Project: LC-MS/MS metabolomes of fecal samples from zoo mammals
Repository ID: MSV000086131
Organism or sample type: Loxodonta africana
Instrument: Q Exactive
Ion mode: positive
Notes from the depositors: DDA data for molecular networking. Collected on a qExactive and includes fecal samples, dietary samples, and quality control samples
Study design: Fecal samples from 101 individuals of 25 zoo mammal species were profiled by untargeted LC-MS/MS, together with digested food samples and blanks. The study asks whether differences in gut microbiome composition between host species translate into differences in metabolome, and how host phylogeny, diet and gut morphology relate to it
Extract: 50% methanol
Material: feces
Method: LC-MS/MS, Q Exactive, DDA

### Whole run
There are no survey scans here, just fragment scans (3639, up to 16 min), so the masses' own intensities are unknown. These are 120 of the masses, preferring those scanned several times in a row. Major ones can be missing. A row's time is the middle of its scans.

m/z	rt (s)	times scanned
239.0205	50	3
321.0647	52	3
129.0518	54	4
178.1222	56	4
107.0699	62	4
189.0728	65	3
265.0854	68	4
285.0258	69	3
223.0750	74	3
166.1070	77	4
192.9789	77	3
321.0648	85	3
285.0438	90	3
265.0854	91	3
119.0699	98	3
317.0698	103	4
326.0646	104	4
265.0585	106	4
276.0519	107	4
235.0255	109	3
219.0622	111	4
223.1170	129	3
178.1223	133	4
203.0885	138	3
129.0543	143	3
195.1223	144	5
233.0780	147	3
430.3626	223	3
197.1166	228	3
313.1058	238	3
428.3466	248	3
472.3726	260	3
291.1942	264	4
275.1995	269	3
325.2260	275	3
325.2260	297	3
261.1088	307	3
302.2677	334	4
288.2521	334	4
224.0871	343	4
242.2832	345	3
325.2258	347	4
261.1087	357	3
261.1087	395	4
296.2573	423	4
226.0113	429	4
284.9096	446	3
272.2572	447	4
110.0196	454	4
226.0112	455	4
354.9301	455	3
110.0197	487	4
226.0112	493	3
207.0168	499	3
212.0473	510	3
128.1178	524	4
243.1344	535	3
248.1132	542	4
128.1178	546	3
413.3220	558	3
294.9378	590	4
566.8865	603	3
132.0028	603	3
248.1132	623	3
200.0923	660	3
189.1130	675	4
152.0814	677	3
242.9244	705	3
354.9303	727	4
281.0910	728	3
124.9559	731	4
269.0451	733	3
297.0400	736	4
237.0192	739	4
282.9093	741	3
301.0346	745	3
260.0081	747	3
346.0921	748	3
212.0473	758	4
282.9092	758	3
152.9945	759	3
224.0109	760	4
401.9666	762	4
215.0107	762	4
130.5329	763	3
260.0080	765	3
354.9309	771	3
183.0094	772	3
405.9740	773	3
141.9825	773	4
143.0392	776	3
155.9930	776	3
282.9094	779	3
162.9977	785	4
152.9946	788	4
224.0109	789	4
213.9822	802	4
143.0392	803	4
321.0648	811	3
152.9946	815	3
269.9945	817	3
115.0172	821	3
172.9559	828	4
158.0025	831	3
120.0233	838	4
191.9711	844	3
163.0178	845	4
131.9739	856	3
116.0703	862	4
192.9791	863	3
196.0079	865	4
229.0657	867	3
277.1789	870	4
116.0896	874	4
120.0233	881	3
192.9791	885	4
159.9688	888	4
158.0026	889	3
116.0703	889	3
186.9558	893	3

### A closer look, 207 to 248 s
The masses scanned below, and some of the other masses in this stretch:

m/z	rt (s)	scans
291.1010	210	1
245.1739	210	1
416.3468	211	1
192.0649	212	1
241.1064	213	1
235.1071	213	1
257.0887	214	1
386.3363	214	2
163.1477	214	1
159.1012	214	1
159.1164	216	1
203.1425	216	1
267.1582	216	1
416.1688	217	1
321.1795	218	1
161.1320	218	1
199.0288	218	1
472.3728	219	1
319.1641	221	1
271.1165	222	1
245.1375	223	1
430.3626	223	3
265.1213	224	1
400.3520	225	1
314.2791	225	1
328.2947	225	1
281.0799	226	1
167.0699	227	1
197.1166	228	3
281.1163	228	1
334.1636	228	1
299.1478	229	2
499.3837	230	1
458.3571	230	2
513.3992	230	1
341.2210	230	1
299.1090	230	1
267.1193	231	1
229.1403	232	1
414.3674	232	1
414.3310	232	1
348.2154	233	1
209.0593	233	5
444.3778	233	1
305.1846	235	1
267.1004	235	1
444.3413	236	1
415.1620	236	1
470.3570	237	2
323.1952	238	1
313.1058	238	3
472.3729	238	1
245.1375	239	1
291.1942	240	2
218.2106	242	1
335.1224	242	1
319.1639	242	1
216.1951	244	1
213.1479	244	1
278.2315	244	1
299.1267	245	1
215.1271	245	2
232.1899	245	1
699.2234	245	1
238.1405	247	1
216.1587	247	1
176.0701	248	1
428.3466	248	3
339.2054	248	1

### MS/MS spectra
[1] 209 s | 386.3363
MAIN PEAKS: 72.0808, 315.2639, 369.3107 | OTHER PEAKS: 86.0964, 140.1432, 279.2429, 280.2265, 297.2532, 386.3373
C21H44N3O3+; most likely C21H43N3O3 as [M+H]+. No structure assigned. Estimated probability 0.93. Likely class: Fatty Acyls.
Possible structures for C21H43N3O3 [M+H]+ (probability): NCCCCNCCCCCNC(=O)CCCCCCCCCCC(=O)O (in silico): 0.16; none of these: 0.84
Peak assignments: 72.0808 C4H10N+; 86.0964 C5H12N+; 140.1432 C9H18N+; 315.2639 C17H35N2O3+; 369.3107 C21H41N2O3+; 386.3373 C21H44N3O3+ (precursor)

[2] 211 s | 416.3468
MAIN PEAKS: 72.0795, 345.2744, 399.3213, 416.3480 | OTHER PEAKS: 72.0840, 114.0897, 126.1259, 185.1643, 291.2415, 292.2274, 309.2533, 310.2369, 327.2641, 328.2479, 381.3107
Tentative composition C22H46N3O4+. Estimated probability 0.72.
Peak assignments: 185.1643 C10H21N2O+; 327.2641 C18H35N2O3+; 328.2479 C18H34NO4+; 345.2744 C18H37N2O4+; 399.3213 C22H43N2O4+; 416.3480 C22H46N3O4+ (precursor)

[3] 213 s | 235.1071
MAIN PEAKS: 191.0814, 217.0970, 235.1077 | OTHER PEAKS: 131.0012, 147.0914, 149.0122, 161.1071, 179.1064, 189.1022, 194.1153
Tentatively 4-(2-hydroxyethyl)-6,7-dimethyl-1H-quinoxaline-2,3-dione, Cc1cc2[nH]c(=O)c(=O)n(CCO)c2cc1C (C12H14N2O3, [M+H]+). Estimated probability 0.54.
Possible structures for C12H14N2O3 [M+H]+ (probability): 4-(2-hydroxyethyl)-6,7-dimethyl-1H-quinoxaline-2,3-dione, Cc1cc2[nH]c(=O)c(=O)n(CCO)c2cc1C: 0.54; none of these: 0.46
Peak assignments: 147.0914 C9H11N2+; 189.1022 C11H13N2O+; 191.0814 C10H11N2O2+; 217.0970 C12H13N2O2+; 235.1077 C12H15N2O3+ (precursor)

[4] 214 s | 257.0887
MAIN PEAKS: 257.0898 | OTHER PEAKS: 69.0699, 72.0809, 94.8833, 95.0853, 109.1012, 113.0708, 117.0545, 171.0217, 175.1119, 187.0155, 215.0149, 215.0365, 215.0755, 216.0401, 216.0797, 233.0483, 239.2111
Elutes with scan 3, and the two masses fit one molecule, C12H14N2O3, as [M+H]+ there and [M+Na]+ here. The ion is then C12H14N2NaO3+.

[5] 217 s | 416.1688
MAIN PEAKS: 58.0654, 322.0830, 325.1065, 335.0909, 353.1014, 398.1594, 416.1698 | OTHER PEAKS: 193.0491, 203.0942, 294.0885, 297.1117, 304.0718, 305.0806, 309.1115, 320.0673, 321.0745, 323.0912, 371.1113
Tentatively COc1ccc(C(=O)Cc2cc3c(cc2CCN(C)C)OCO3)c(C(=O)O)c1OC or a related isomer (C22H25NO7, [M+H]+). Estimated probability 0.51.
Possible structures for C22H25NO7 [M+H]+ (probability): COc1ccc(C(=O)Cc2cc3c(cc2CCN(C)C)OCO3)c(C(=O)O)c1OC: 0.36; COc1ccc2c(c1OC)C(=O)OC2(O)Cc1cc2c(cc1CCN(C)C)OCO2: 0.14; none of these: 0.50
Peak assignments: 58.0654 C3H8N+; 193.0491 C10H9O4+; 294.0885 C18H14O4+•; 297.1117 C18H17O4+; 305.0806 C19H13O4+; 309.1115 C19H17O4+; 320.0673 C19H12O5+•; 322.0830 C19H14O5+•; 323.0912 C19H15O5+; 325.1065 C19H17O5+; 335.0909 C20H15O5+; 353.1014 C20H17O6+; 371.1113 C20H19O7+; 398.1594 C22H24NO6+; 416.1698 C22H26NO7+ (precursor)

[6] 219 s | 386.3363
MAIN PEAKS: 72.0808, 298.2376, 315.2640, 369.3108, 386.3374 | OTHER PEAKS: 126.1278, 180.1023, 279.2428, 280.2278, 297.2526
C21H44N3O3+; most likely C21H43N3O3 as [M+H]+. No structure assigned. Estimated probability 0.92. Likely class: Fatty Acyls.
Possible structures for C21H43N3O3 [M+H]+ (probability): NCCCCNCCCCCNC(=O)CCCCCCCCCCC(=O)O (in silico): 0.16; none of these: 0.84
Peak assignments: 72.0808 C4H10N+; 126.1278 C8H16N+; 180.1023 C10H14NO2+; 298.2376 C17H32NO3+; 315.2640 C17H35N2O3+; 369.3108 C21H41N2O3+; 386.3374 C21H44N3O3+ (precursor)

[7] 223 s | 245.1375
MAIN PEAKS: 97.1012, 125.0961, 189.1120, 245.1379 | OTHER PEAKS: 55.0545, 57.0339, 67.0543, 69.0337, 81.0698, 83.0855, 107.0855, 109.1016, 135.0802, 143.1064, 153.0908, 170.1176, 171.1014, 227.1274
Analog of Diethyl 2-methyl-3-oxosuccinate (CCOC(=O)C(=O)C(C)C(=O)OCC); mass difference +42.0470, +C3H6. That gives C12H20O5 ([M+H]+). The link is tentative.
Peak assignments: 55.0545 C4H7+; 57.0339 C3H5O+; 67.0543 C5H7+; 69.0337 C4H5O+; 81.0698 C6H9+; 83.0855 C6H11+; 97.1012 C7H13+; 107.0855 C8H11+; 109.1016 C8H13+; 125.0961 C8H13O+; 135.0802 C9H11O+; 153.0908 C9H13O2+; 171.1014 C9H15O3+; 189.1120 C9H17O4+; 245.1379 C12H21O5+ (precursor)

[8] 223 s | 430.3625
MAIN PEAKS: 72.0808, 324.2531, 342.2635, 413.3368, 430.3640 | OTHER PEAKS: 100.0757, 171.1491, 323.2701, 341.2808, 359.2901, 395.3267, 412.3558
C23H48N3O4+; most likely C23H47N3O4 as [M+H]+. No structure assigned. Estimated probability 0.95.
Peak assignments: 72.0808 C4H10N+; 100.0757 C5H10NO+; 171.1491 C9H19N2O+; 342.2635 C19H36NO4+; 359.2901 C19H39N2O4+; 395.3267 C23H43N2O3+; 413.3368 C23H45N2O4+; 430.3640 C23H48N3O4+ (precursor)

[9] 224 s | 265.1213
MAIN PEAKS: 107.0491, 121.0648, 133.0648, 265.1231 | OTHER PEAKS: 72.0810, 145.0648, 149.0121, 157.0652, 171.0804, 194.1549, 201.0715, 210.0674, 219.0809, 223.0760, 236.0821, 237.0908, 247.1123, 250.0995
The ion is C18H17O2+. Estimated probability 1.00.
Possible structures (probability): 5,6,11,12-tetrahydrochrysene-2,8-diol, Oc1ccc2c(c1)CCC1=C2CCc2cc(O)ccc21 as [M+H]+: 0.06; 3'-methyl-2,2'-spirobi[1,3-dihydroindene]-1',5,5'-triol, CC1c2cc(O)ccc2C(O)C12Cc1ccc(O)cc1C2 as [M+H-H2O]+: 0.04; none of these: 0.90
Peak assignments: 107.0491 C7H7O+; 121.0648 C8H9O+; 133.0648 C9H9O+; 145.0648 C10H9O+; 157.0652 C11H9O+; 171.0804 C12H11O+; 219.0809 C16H11O+; 223.0760 C15H11O2+; 237.0908 C16H13O2+; 247.1123 C18H15O+; 265.1231 C18H17O2+ (precursor)

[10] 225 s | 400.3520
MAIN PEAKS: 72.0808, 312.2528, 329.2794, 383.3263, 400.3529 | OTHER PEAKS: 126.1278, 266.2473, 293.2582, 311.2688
C22H46N3O3+; most likely C22H45N3O3 as [M+H]+. No structure assigned. Estimated probability 0.90.
Possible structures for C22H45N3O3 [M+H]+ (probability): NCCCCNCCCCNC(=O)CCCCCCCCCCCCC(=O)O (in silico): 0.12; NCCCCNCCCNC(=O)CCCCCCCCCCCCCC(=O)O (in silico): 0.03; none of these: 0.85
Peak assignments: 72.0808 C4H10N+; 126.1278 C8H16N+; 312.2528 C18H34NO3+; 329.2794 C18H37N2O3+; 383.3263 C22H43N2O3+; 400.3529 C22H46N3O3+ (precursor)

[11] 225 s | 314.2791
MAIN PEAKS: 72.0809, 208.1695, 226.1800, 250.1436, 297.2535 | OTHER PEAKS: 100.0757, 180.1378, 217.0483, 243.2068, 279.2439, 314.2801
C17H36N3O2+; most likely C17H35N3O2 as [M+H]+. No structure assigned. Estimated probability 0.86.
Peak assignments: 72.0809 C4H10N+; 100.0757 C5H10NO+; 226.1800 C13H24NO2+; 243.2068 C13H27N2O2+; 279.2439 C17H31N2O+; 297.2535 C17H33N2O2+; 314.2801 C17H36N3O2+ (precursor)

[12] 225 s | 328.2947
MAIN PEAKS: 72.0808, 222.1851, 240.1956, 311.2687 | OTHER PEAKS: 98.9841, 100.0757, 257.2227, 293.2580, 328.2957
Tentative composition C18H38N3O2+. Estimated probability 0.78.
Peak assignments: 72.0808 C4H10N+; 100.0757 C5H10NO+; 240.1956 C14H26NO2+; 257.2227 C14H29N2O2+; 293.2580 C18H33N2O+; 311.2687 C18H35N2O2+; 328.2957 C18H38N3O2+ (precursor)

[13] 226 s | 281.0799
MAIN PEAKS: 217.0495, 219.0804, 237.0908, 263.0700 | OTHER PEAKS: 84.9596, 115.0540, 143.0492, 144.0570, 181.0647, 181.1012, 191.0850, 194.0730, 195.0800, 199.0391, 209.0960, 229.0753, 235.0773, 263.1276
C17H13O4+; most likely C17H12O4 as [M+H]+. No structure assigned. Estimated probability 0.94.
Peak assignments: 115.0540 C9H7+; 143.0492 C10H7O+; 144.0570 C10H8O+•; 181.0647 C13H9O+; 191.0850 C15H11+; 199.0391 C12H7O3+; 209.0960 C15H13O+; 217.0495 C12H9O4+; 219.0804 C16H11O+; 237.0908 C16H13O2+; 263.0700 C17H11O3+

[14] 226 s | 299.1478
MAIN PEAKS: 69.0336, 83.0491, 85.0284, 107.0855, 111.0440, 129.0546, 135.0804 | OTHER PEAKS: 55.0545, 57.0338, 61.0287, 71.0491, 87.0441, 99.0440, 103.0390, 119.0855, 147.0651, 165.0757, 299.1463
C15H23O6+; most likely C15H22O6 as [M+H]+. No structure assigned. Estimated probability 0.98.
Possible structures for C15H22O6 [M+H]+ (probability): Cc1ccc(C2OCC(O)C(C(O)C(O)CO)O2)cc1C: 0.14; Cc1ccc(C2OC(CO)C(O)C(C(O)CO)O2)cc1C: 0.11; Cc1ccc(C2OCC(O)C(C(O)C(O)CO)O2)c(C)c1: 0.05; none of these: 0.70
Peak assignments: 57.0338 C3H5O+; 61.0287 C2H5O2+; 69.0336 C4H5O+; 71.0491 C4H7O+; 83.0491 C5H7O+; 85.0284 C4H5O2+; 87.0441 C4H7O2+; 99.0440 C5H7O2+; 103.0390 C4H7O3+; 107.0855 C8H11+; 111.0440 C6H7O2+; 119.0855 C9H11+; 129.0546 C6H9O3+; 135.0804 C9H11O+; 147.0651 C6H11O4+; 165.0757 C6H13O5+; 299.1463 C15H23O6+ (precursor)

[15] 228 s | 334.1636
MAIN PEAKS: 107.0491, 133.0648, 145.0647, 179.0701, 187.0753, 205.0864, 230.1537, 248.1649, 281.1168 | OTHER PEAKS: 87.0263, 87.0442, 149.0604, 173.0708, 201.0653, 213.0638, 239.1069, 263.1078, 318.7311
The ion is C18H24NO5+. Estimated probability 1.00.
Peak assignments: 87.0442 C4H7O2+; 107.0491 C7H7O+; 133.0648 C9H9O+; 145.0647 C10H9O+; 149.0604 C9H9O2+; 179.0701 C10H11O3+; 187.0753 C12H11O2+; 205.0864 C12H13O3+; 230.1537 C15H20NO+; 239.1069 C16H15O2+; 248.1649 C15H22NO2+; 281.1168 C18H17O3+

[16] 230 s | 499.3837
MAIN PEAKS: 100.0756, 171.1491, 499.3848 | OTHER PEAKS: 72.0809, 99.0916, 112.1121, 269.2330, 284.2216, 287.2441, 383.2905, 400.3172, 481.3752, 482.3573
Tentative composition C26H51N4O5+. Estimated probability 0.79.
Peak assignments: 99.0916 C5H11N2+; 100.0756 C5H10NO+; 171.1491 C9H19N2O+; 269.2330 C14H29N4O+; 284.2216 C16H30NO3+; 287.2441 C14H31N4O2+; 383.2905 C21H39N2O4+; 400.3172 C21H42N3O4+; 481.3752 C26H49N4O4+; 482.3573 C26H48N3O5+; 499.3848 C26H51N4O5+ (precursor)

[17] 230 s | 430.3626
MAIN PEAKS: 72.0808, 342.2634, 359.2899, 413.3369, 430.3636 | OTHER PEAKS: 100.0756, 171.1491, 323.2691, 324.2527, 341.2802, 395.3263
C23H48N3O4+; most likely C23H47N3O4 as [M+H]+. No structure assigned. Estimated probability 0.95.
Peak assignments: 72.0808 C4H10N+; 100.0756 C5H10NO+; 341.2802 C19H37N2O3+; 342.2634 C19H36NO4+; 359.2899 C19H39N2O4+; 395.3263 C23H43N2O3+; 413.3369 C23H45N2O4+; 430.3636 C23H48N3O4+ (precursor)

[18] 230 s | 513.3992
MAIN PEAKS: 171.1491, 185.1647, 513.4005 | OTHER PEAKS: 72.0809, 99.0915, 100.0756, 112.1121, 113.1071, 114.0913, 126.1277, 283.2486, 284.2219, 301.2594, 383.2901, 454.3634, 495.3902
C27H53N4O5+; most likely C27H52N4O5 as [M+H]+. No structure assigned. This scan alone may not settle the call. Estimated probability 0.82.
Peak assignments: 99.0915 C5H11N2+; 100.0756 C5H10NO+; 114.0913 C6H12NO+; 126.1277 C8H16N+; 171.1491 C9H19N2O+; 185.1647 C10H21N2O+; 283.2486 C15H31N4O+; 284.2219 C16H30NO3+; 301.2594 C15H33N4O2+; 383.2901 C21H39N2O4+; 454.3634 C25H48N3O4+; 495.3902 C27H51N4O4+; 513.4005 C27H53N4O5+ (precursor)

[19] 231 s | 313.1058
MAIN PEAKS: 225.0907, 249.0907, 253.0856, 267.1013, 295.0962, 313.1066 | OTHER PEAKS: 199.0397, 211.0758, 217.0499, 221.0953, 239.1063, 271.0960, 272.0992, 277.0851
C18H17O5+; most likely C18H16O5 as [M+H]+. No structure assigned. Estimated probability 0.89.
Peak assignments: 217.0499 C12H9O4+; 225.0907 C15H13O2+; 249.0907 C17H13O2+; 253.0856 C16H13O3+; 267.1013 C17H15O3+; 271.0960 C16H15O4+; 277.0851 C18H13O3+; 295.0962 C18H15O4+; 313.1066 C18H17O5+ (precursor)

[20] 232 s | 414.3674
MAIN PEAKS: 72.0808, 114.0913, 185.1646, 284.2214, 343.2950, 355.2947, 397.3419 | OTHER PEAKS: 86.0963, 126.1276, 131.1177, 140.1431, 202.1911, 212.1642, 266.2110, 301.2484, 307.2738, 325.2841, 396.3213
C23H48N3O3+; most likely C23H47N3O3 as [M+H]+. No structure assigned. Estimated probability 0.75.
Peak assignments: 72.0808 C4H10N+; 86.0963 C5H12N+; 114.0913 C6H12NO+; 126.1276 C8H16N+; 131.1177 C6H15N2O+; 140.1431 C9H18N+; 185.1646 C10H21N2O+; 202.1911 C10H24N3O+; 284.2214 C16H30NO3+; 325.2841 C19H37N2O2+; 343.2950 C19H39N2O3+; 355.2947 C20H39N2O3+; 397.3419 C23H45N2O3+

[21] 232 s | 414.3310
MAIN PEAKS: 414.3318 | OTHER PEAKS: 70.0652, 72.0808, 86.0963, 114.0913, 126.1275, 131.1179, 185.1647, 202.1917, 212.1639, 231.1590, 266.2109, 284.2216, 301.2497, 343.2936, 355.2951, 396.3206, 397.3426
C22H44N3O4+; most likely C22H43N3O4 as [M+H]+. No structure assigned. Estimated probability 0.87. Likely class: Fatty Acyls.
Possible structures for C22H43N3O4 [M+H]+ (probability): CC(=O)NCCCCNCCCCNC(=O)CCCCCCCCCCC(=O)O (in silico): 0.15; none of these: 0.85
Peak assignments: 70.0652 C4H8N+; 72.0808 C4H10N+; 86.0963 C5H12N+; 114.0913 C6H12NO+; 126.1275 C8H16N+; 131.1179 C6H15N2O+; 185.1647 C10H21N2O+; 202.1917 C10H24N3O+; 212.1639 C12H22NO2+; 231.1590 C12H23O4+; 266.2109 C16H28NO2+; 284.2216 C16H30NO3+; 355.2951 C20H39N2O3+; 414.3318 C22H44N3O4+ (precursor)

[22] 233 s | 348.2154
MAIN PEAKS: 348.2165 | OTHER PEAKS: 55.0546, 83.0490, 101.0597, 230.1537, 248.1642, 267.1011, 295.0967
Tentative composition C20H30NO4+. Estimated probability 0.89.
Peak assignments: 55.0546 C4H7+; 83.0490 C5H7O+; 101.0597 C5H9O2+; 230.1537 C15H20NO+; 248.1642 C15H22NO2+; 348.2165 C20H30NO4+ (precursor)

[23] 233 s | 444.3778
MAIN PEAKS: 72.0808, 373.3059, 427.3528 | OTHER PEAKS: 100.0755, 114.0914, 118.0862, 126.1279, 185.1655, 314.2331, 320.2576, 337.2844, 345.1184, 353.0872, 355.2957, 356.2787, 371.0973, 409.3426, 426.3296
C24H50N3O4+; most likely C24H49N3O4 as [M+H]+. No structure assigned. Estimated probability 0.82.
Possible structures for C24H49N3O4 [M+H]+ (probability): NCCCCNCCCNC(=O)CC(O)CCCCCCCCCCCCCC(=O)O (in silico): 0.08; NCCCCNCCCNC(=O)CCCCCCCC(O)CCCCCCCC(=O)O (in silico): 0.05; NCCCNCCCCNC(=O)CC(O)CCCCCCCCCCCCCC(=O)O (in silico): 0.04; none of these: 0.83
Peak assignments: 72.0808 C4H10N+; 100.0755 C5H10NO+; 118.0862 C5H12NO2+; 126.1279 C8H16N+; 185.1655 C10H21N2O+; 314.2331 C17H32NO4+; 355.2957 C20H39N2O3+; 356.2787 C20H38NO4+; 373.3059 C20H41N2O4+; 409.3426 C24H45N2O3+; 427.3528 C24H47N2O4+

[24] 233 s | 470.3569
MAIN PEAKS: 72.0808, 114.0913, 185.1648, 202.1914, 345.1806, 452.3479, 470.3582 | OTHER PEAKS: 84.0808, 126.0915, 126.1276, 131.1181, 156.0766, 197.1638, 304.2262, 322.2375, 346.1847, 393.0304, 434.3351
Tentative composition C25H48N3O5+. Another ion of the same compound would help confirm this. Estimated probability 0.64.
Peak assignments: 72.0808 C4H10N+; 114.0913 C6H12NO+; 126.0915 C7H12NO+; 126.1276 C8H16N+; 131.1181 C6H15N2O+; 185.1648 C10H21N2O+; 202.1914 C10H24N3O+; 322.2375 C19H32NO3+; 452.3479 C25H46N3O4+; 470.3582 C25H48N3O5+ (precursor)

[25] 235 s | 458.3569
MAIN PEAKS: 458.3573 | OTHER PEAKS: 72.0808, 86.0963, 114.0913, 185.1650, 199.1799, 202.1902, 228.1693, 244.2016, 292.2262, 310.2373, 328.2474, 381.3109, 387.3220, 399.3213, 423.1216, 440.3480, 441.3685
C24H48N3O5+; most likely C24H47N3O5 as [M+H]+. No structure assigned. Estimated probability 0.74.
Peak assignments: 72.0808 C4H10N+; 86.0963 C5H12N+; 114.0913 C6H12NO+; 185.1650 C10H21N2O+; 199.1799 C11H23N2O+; 244.2016 C12H26N3O2+; 310.2373 C18H32NO3+; 328.2474 C18H34NO4+; 381.3109 C22H41N2O3+; 387.3220 C21H43N2O4+; 399.3213 C22H43N2O4+; 440.3480 C24H46N3O4+; 458.3573 C24H48N3O5+ (precursor)

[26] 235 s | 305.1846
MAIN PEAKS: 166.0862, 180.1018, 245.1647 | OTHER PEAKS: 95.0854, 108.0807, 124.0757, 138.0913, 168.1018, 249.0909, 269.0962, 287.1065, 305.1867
The ion is C17H25N2O3+. Estimated probability 0.98.
Peak assignments: 95.0854 C7H11+; 108.0807 C7H10N+; 124.0757 C7H10NO+; 138.0913 C8H12NO+; 166.0862 C9H12NO2+; 168.1018 C9H14NO2+; 180.1018 C10H14NO2+; 245.1647 C15H21N2O+; 305.1867 C17H25N2O3+ (precursor)

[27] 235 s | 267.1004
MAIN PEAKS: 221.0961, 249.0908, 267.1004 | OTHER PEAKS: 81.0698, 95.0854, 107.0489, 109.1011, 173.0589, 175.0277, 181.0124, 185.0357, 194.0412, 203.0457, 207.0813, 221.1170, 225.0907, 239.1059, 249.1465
The ion is C17H15O3+. Estimated probability 1.00.
Peak assignments: 107.0489 C7H7O+; 173.0589 C11H9O2+; 207.0813 C15H11O+; 221.0961 C16H13O+; 225.0907 C15H13O2+; 239.1059 C16H15O2+; 249.0908 C17H13O2+; 267.1004 C17H15O3+ (precursor)

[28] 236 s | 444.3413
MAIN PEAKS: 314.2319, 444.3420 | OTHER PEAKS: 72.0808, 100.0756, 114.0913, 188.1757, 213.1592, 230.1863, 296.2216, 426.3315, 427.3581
Level 4: C23H45N3O5 | [M+H]+.
Peak assignments: 100.0756 C5H10NO+; 114.0913 C6H12NO+; 296.2216 C17H30NO3+; 314.2319 C17H32NO4+; 426.3315 C23H44N3O4+; 444.3420 C23H46N3O5+ (precursor)

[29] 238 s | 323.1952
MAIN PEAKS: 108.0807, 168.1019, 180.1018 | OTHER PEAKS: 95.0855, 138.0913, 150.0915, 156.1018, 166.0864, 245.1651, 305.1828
Tentative composition C17H27N2O4+. Estimated probability 0.64.
Peak assignments: 108.0807 C7H10N+; 138.0913 C8H12NO+; 150.0915 C9H12NO+; 156.1018 C8H14NO2+; 166.0864 C9H12NO2+; 168.1019 C9H14NO2+; 180.1018 C10H14NO2+; 245.1651 C15H21N2O+

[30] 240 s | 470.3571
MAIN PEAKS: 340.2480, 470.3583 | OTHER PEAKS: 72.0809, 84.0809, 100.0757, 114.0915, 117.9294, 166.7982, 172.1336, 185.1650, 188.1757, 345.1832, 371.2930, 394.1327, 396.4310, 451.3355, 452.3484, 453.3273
Tentative composition C25H48N3O5+. Another ion of the same compound would help confirm this. Estimated probability 0.58.
Peak assignments: 72.0809 C4H10N+; 84.0809 C5H10N+; 100.0757 C5H10NO+; 185.1650 C10H21N2O+; 340.2480 C19H34NO4+; 452.3484 C25H46N3O4+; 470.3583 C25H48N3O5+ (precursor)

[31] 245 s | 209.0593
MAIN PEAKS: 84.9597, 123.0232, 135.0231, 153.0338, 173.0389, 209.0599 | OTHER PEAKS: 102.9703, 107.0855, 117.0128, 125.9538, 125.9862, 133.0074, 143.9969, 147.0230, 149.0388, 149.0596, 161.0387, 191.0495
The ion is C14H9O2+. Possibly formed in the source. Estimated probability 0.91.

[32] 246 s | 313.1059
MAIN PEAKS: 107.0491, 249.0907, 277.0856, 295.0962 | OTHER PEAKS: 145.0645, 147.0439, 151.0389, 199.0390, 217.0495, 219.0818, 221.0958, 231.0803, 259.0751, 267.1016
The ion is C18H17O5+. Estimated probability 1.00.
Peak assignments: 107.0491 C7H7O+; 217.0495 C12H9O4+; 221.0958 C16H13O+; 231.0803 C17H11O+; 249.0907 C17H13O2+; 259.0751 C18H11O2+; 277.0856 C18H13O3+; 295.0962 C18H15O4+

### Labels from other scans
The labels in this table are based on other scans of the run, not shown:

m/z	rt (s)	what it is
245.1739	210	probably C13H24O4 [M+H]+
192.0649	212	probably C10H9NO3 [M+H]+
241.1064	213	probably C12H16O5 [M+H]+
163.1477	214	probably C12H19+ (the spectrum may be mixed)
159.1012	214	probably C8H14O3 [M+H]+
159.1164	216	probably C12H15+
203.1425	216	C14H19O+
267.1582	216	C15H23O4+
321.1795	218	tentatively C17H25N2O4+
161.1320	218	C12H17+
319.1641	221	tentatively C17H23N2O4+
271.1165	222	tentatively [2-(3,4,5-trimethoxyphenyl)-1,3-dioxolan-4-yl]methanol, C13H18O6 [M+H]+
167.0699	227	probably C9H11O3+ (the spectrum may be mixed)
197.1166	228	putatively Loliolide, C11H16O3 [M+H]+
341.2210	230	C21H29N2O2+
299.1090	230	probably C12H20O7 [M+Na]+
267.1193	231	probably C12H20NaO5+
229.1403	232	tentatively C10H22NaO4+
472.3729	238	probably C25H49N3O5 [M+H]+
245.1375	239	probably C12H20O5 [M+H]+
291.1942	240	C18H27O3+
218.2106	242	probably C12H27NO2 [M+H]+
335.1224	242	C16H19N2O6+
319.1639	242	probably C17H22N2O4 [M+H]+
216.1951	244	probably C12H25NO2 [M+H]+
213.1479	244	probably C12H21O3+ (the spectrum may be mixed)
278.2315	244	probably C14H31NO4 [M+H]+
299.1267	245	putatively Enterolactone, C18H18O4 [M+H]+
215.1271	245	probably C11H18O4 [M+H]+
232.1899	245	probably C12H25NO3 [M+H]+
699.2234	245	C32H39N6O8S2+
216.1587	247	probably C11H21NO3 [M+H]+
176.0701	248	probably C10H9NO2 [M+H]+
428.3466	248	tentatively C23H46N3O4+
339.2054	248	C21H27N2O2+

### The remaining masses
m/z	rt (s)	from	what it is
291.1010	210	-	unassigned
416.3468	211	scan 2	tentatively C22H46N3O4+
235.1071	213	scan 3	tentatively 4-(2-hydroxyethyl)-6,7-dimethyl-1H-quinoxaline-2,3-dione, C12H14N2O3 [M+H]+
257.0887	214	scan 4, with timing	probably [M+Na]+ of the molecule that gives 235.1071 (C12H14N2O3)
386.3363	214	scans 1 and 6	probably C21H43N3O3 [M+H]+
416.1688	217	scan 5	tentatively COc1ccc(C(=O)Cc2cc3c(cc2CCN(C)C)OCO3)c(C(=O)O)c1OC or an isomer, C22H25NO7 [M+H]+
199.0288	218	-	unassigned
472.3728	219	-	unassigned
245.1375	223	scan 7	probably C12H20O5 [M+H]+
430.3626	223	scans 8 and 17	probably C23H47N3O4 [M+H]+
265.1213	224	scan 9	C18H17O2+
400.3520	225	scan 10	probably C22H45N3O3 [M+H]+
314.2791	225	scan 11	probably C17H35N3O2 [M+H]+
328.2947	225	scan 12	tentatively C18H38N3O2+
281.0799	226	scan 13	probably C17H12O4 [M+H]+
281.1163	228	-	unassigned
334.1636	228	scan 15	C18H24NO5+
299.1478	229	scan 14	probably C15H22O6 [M+H]+
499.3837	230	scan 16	tentatively C26H51N4O5+
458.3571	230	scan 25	probably C24H47N3O5 [M+H]+
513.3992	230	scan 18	probably C27H52N4O5 [M+H]+
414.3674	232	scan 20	probably C23H47N3O3 [M+H]+
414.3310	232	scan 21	probably C22H43N3O4 [M+H]+
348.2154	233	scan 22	tentatively C20H30NO4+
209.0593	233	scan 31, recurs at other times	probably C14H9O2+ (perhaps background, or a peak's tail)
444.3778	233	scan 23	probably C24H49N3O4 [M+H]+
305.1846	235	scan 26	C17H25N2O3+
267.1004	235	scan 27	C17H15O3+
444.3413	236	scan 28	probably C23H45N3O5 [M+H]+
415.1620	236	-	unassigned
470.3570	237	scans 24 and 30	tentatively C25H48N3O5+
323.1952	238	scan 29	tentatively C17H27N2O4+
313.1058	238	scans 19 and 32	probably C18H16O5 [M+H]+
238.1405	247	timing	probably [M+Na]+ of the molecule that gives 216.1587 (C11H21NO3)

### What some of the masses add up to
- At 213 s, 2 masses probably come from one molecule, tentatively 4-(2-hydroxyethyl)-6,7-dimethyl-1H-quinoxaline-2,3-dione (C12H14N2O3): 235.1071 [M+H]+ and 257.0887 [M+Na]+.
- At 247 s, 2 masses probably come from one molecule, C11H21NO3: 216.1587 [M+H]+ and 238.1405 [M+Na]+.